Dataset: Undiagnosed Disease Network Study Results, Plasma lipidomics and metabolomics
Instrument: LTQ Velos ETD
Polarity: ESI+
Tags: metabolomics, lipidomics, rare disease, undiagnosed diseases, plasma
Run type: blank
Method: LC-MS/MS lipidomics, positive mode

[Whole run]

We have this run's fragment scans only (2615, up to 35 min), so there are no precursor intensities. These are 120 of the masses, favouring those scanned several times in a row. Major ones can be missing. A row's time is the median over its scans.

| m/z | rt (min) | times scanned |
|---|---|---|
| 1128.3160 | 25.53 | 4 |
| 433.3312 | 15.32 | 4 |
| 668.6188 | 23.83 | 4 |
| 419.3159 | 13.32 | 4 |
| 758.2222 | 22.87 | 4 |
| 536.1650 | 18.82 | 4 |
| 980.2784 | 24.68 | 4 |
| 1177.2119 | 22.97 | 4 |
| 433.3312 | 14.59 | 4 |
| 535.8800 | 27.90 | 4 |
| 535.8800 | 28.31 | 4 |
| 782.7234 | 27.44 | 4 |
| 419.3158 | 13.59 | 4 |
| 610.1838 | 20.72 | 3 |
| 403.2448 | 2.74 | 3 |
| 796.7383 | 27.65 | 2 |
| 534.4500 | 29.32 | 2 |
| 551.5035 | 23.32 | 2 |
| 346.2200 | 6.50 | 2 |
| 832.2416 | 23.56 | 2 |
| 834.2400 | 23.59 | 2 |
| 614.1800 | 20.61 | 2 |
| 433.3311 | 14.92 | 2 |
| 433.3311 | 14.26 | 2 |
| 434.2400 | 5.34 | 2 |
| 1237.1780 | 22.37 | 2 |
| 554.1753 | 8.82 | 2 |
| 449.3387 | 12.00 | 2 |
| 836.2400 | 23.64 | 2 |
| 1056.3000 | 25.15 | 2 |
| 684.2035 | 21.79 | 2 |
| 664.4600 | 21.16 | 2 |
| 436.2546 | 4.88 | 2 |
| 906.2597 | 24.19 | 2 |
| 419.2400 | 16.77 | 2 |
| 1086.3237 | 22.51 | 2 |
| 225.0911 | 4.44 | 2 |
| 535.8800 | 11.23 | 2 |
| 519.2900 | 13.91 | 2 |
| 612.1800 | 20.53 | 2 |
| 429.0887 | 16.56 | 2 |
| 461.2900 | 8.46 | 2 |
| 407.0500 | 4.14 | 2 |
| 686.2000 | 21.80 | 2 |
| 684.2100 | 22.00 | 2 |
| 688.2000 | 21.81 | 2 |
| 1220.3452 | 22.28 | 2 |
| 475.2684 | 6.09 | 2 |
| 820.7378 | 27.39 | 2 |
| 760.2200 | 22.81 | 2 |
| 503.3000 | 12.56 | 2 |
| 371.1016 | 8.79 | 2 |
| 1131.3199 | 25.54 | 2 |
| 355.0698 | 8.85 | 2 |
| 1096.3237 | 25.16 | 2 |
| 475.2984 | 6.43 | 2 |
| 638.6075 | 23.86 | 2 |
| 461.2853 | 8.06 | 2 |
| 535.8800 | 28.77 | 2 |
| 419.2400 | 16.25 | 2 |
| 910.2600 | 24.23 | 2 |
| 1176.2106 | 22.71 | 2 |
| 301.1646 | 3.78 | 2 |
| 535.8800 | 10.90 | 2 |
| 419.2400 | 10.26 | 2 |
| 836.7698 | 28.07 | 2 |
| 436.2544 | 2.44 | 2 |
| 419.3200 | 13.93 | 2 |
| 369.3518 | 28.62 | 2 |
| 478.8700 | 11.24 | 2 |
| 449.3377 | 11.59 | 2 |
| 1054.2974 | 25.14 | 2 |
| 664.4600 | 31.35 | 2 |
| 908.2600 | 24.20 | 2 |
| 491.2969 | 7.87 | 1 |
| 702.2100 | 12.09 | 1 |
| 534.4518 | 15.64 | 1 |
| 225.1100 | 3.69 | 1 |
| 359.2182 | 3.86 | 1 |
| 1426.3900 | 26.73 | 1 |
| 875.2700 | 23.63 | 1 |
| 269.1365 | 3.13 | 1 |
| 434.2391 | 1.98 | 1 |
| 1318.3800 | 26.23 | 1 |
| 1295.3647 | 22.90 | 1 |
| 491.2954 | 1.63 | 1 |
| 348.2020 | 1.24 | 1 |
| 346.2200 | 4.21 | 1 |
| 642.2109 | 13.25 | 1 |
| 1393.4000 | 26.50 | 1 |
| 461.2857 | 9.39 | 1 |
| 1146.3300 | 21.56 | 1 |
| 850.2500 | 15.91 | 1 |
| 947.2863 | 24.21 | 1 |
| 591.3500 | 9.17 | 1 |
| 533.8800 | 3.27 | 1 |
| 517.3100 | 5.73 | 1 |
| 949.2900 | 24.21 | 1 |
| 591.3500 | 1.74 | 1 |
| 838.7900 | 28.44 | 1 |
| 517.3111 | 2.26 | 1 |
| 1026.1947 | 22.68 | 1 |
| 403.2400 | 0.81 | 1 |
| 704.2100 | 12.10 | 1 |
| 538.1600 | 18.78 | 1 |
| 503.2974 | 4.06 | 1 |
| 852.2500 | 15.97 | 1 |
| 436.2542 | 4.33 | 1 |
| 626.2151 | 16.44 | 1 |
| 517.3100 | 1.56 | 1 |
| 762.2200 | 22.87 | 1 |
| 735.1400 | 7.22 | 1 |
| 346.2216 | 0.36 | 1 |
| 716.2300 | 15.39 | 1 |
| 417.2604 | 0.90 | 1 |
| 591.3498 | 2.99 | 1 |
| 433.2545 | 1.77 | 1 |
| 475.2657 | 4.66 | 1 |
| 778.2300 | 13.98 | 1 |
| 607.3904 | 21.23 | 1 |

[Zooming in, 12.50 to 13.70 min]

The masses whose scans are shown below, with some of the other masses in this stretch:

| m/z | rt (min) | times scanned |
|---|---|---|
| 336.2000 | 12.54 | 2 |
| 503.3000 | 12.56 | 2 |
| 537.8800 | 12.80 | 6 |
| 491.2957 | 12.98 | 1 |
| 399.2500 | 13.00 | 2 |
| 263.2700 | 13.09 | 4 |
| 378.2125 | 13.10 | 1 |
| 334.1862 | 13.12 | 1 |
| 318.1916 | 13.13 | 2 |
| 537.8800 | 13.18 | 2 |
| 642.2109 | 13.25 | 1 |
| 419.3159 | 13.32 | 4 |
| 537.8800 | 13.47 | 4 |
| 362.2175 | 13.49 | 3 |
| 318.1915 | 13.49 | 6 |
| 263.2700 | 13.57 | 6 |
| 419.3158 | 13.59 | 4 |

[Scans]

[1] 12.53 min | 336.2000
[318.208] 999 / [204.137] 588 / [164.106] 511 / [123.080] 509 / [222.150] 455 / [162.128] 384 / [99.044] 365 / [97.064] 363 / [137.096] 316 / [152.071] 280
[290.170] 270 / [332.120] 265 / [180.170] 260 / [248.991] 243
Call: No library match. Formula: undetermined. Fragments with one fitting formula: 162.128 C11H16N+, 152.071 C8H10NO2+, 137.096 C9H13O+, 99.044 C5H7O2+.

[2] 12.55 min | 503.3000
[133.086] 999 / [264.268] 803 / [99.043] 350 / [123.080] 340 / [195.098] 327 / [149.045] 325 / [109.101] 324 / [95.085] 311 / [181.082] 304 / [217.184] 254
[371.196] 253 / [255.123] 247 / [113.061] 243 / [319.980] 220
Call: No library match. Formula: undetermined. Fragments with one fitting formula: 133.086 C6H13O3+, 123.080 C8H11O+, 109.101 C8H13+, 95.085 C7H11+.

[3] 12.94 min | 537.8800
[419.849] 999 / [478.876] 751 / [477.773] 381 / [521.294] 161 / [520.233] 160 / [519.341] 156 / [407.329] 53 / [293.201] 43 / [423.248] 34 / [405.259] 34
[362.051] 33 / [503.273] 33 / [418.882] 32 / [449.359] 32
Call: Likely inorganic or metal-containing ion. This scan alone may not settle the call.

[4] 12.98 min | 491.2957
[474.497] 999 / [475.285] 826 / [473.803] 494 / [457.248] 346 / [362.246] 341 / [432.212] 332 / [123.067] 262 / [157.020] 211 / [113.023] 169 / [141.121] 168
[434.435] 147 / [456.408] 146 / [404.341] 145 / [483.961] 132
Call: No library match. Formula: undetermined. Fragments with one fitting formula: 123.067 C5H7N4+, 113.023 C5H5O3+.

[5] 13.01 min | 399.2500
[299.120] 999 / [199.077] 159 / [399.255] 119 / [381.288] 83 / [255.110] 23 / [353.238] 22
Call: Ion formula C18H40O7P+; adduct and structure open. This scan alone may not settle the call. Some main peaks are unassigned, so the spectrum may be mixed.

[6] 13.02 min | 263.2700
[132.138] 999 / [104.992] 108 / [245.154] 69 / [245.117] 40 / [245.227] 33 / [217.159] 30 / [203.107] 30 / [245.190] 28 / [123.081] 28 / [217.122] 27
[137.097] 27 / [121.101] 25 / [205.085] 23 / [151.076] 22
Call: Tentative composition C14H35N2O2+.
Annotated peaks:
132.138 = C7H18NO+

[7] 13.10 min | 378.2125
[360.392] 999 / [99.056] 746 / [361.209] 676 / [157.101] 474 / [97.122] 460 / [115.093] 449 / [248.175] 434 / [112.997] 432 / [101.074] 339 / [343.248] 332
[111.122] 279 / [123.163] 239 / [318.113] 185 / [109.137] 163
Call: Tentative composition C17H32NO8+. This scan alone may not settle the call.

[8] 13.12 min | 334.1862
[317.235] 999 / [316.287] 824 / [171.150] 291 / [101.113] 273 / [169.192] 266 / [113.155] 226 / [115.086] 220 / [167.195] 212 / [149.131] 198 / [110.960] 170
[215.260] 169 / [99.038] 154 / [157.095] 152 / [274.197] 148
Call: Tentative composition C15H28NO7+. This scan alone may not settle the call.

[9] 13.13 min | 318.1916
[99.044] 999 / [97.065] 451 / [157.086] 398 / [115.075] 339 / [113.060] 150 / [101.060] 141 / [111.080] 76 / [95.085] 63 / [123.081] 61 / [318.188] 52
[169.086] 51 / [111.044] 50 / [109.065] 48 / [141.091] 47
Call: Ion C15H28NO6+, likely [M+NH4]+ of C15H24O6; structure open.
Structure candidates for C15H24O6 [M+NH4]+, most likely first:
CC=COC1C(C2COC(C)(C)O2)OC2OC(C)(C)OC21: 0.11
other: 0.89
Annotated peaks:
95.085 = C7H11+
97.065 = C6H9O+
99.044 = C5H7O2+
101.060 = C5H9O2+
109.065 = C7H9O+
111.044 = C6H7O2+
111.080 = C7H11O+
113.060 = C6H9O2+
115.075 = C6H11O2+
123.081 = C8H11O+
141.091 = C8H13O2+
157.086 = C8H13O3+
169.086 = C9H13O3+
318.188 = C15H28NO6+ precursor

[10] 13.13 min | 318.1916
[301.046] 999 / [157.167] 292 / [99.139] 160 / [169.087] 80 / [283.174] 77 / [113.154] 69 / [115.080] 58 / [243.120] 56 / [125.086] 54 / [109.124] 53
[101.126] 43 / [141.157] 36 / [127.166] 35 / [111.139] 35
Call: Ion formula C15H28NO6+; adduct and structure open. This scan alone may not settle the call. Some main peaks are unassigned, so the spectrum may be mixed.

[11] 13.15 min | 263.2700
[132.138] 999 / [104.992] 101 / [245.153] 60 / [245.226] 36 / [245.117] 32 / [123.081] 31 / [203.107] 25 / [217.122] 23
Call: Tentative composition C14H35N2O2+.
Annotated peaks:
132.138 = C7H18NO+

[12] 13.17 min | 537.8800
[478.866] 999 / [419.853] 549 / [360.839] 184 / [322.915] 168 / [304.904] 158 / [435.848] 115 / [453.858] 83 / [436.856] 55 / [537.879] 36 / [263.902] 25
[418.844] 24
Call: Likely inorganic or metal-containing ion.

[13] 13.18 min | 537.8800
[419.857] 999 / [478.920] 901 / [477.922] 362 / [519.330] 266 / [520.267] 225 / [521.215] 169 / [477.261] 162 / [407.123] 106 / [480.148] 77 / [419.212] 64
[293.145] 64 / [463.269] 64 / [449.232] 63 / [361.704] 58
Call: Likely inorganic or metal-containing ion. This scan alone may not settle the call.

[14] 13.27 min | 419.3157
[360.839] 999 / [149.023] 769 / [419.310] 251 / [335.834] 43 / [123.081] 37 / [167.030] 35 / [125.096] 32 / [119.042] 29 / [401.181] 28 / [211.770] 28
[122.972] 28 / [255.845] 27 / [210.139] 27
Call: Ion C26H43O4+, likely [M+H]+ of C26H42O4; structure open.

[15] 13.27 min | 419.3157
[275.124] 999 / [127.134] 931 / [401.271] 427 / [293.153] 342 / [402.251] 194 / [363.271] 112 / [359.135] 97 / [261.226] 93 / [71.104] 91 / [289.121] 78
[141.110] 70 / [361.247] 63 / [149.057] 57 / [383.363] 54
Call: Tentative composition C26H43O4+. This scan alone may not settle the call. Some main peaks are unassigned, so the spectrum may be mixed.

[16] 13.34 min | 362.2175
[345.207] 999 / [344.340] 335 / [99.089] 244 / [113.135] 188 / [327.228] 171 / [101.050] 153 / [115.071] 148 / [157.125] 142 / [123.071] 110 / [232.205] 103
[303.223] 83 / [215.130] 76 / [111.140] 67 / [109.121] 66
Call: Tentative composition C17H32NO7+. This scan alone may not settle the call.

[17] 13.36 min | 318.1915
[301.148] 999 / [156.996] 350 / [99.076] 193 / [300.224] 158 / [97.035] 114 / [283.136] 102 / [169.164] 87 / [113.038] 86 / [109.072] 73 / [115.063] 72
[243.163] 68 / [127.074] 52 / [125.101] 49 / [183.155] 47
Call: Ion formula C15H28NO6+; adduct and structure open. This scan alone may not settle the call. Some main peaks are unassigned, so the spectrum may be mixed.

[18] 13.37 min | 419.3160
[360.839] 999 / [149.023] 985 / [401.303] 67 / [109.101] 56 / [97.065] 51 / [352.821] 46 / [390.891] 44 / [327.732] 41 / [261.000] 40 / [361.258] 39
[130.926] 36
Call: Ion C26H43O4+, likely [M+H]+ of C26H42O4; structure open.

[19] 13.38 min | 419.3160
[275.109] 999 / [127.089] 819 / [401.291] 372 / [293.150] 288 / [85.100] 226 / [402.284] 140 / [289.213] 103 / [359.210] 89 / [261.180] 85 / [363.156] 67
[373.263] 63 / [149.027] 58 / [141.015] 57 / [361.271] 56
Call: Ion formula C26H43O4+; adduct and structure open. This scan alone may not settle the call. Some main peaks are unassigned, so the spectrum may be mixed.

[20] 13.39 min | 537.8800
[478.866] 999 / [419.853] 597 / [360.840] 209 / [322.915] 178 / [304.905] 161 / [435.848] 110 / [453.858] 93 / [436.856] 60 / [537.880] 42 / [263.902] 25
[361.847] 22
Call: Likely inorganic or metal-containing ion.

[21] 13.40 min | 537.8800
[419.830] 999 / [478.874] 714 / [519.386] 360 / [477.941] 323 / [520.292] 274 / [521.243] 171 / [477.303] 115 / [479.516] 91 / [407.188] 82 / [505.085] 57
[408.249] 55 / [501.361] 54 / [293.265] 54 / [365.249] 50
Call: Likely inorganic or metal-containing ion. This scan alone may not settle the call.

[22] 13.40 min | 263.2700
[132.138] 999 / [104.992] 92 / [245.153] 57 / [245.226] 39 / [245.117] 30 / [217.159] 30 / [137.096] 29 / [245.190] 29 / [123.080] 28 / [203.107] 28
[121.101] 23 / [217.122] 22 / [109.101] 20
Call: Tentative composition C14H35N2O2+.
Annotated peaks:
132.138 = C7H18NO+

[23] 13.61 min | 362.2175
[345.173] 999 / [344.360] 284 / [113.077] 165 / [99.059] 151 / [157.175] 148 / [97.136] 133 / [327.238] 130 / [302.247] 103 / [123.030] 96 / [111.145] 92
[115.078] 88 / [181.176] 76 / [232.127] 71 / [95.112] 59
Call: Tentative composition C17H32NO7+. This scan alone may not settle the call.

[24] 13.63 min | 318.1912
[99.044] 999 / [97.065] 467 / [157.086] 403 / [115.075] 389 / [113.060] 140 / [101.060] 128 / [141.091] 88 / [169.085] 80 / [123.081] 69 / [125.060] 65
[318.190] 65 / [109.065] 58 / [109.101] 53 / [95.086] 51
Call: Ion C15H28NO6+, likely [M+NH4]+ of C15H24O6; structure open.
Structure candidates for C15H24O6 [M+NH4]+, most likely first:
CC=COC1C(C2COC(C)(C)O2)OC2OC(C)(C)OC21: 0.11
other: 0.89
Annotated peaks:
95.086 = C7H11+
97.065 = C6H9O+
99.044 = C5H7O2+
101.060 = C5H9O2+
109.065 = C7H9O+
109.101 = C8H13+
113.060 = C6H9O2+
115.075 = C6H11O2+
123.081 = C8H11O+
125.060 = C7H9O2+
141.091 = C8H13O2+
157.086 = C8H13O3+
169.085 = C9H13O3+
318.190 = C15H28NO6+ precursor

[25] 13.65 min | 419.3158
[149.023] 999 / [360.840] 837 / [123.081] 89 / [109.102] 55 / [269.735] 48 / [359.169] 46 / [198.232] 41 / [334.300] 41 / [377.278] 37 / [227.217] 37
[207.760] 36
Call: Ion C26H43O4+, likely [M+H]+ of C26H42O4; structure open.
Annotated peaks:
109.102 = C8H13+
123.081 = C8H11O+
149.023 = C8H5O3+

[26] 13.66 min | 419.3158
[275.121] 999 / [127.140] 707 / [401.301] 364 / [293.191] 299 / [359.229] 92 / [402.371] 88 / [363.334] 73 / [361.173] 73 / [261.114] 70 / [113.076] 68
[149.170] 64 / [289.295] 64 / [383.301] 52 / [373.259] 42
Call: Ion formula C26H43O4+; adduct and structure open. This scan alone may not settle the call. Some main peaks are unassigned, so the spectrum may be mixed.

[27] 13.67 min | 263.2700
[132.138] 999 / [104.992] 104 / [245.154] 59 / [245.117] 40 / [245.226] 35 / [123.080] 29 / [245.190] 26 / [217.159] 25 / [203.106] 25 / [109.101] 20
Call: Tentative composition C14H35N2O2+.
Annotated peaks:
132.138 = C7H18NO+

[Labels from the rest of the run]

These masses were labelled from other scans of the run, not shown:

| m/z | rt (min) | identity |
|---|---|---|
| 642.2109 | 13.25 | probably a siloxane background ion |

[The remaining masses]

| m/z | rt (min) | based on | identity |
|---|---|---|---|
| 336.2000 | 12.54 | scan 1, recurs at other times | unassigned (perhaps background, or a peak's tail) |
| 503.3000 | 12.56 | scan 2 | unassigned |
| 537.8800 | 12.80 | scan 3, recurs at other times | probably an inorganic or metal-containing ion (perhaps background, or a peak's tail) |
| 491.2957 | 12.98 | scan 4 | unassigned |
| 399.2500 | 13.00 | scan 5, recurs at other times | probably C18H40O7P+ (the spectrum may be mixed) (perhaps background, or a peak's tail) |
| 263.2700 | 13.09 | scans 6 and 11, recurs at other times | tentatively C14H35N2O2+ (perhaps background, or a peak's tail) |
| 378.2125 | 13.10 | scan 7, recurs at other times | tentatively C17H32NO8+ (perhaps background, or a peak's tail) |
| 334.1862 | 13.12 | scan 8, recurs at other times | tentatively C15H28NO7+ (perhaps background, or a peak's tail) |
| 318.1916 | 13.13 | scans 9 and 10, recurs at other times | probably C15H24O6 [M+NH4]+ (perhaps background, or a peak's tail) |
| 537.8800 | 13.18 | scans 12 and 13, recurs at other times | probably an inorganic or metal-containing ion (perhaps background, or a peak's tail) |
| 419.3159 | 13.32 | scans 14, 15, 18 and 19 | probably C26H42O4 [M+H]+ |
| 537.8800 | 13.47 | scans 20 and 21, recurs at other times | probably an inorganic or metal-containing ion (perhaps background, or a peak's tail) |
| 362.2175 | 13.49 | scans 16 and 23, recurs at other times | tentatively C17H32NO7+ (perhaps background, or a peak's tail) |
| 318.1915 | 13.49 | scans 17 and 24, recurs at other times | probably C15H24O6 [M+NH4]+ (perhaps background, or a peak's tail) |
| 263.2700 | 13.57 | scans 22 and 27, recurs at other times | tentatively C14H35N2O2+ (perhaps background, or a peak's tail) |
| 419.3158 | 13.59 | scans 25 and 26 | probably C26H42O4 [M+H]+ |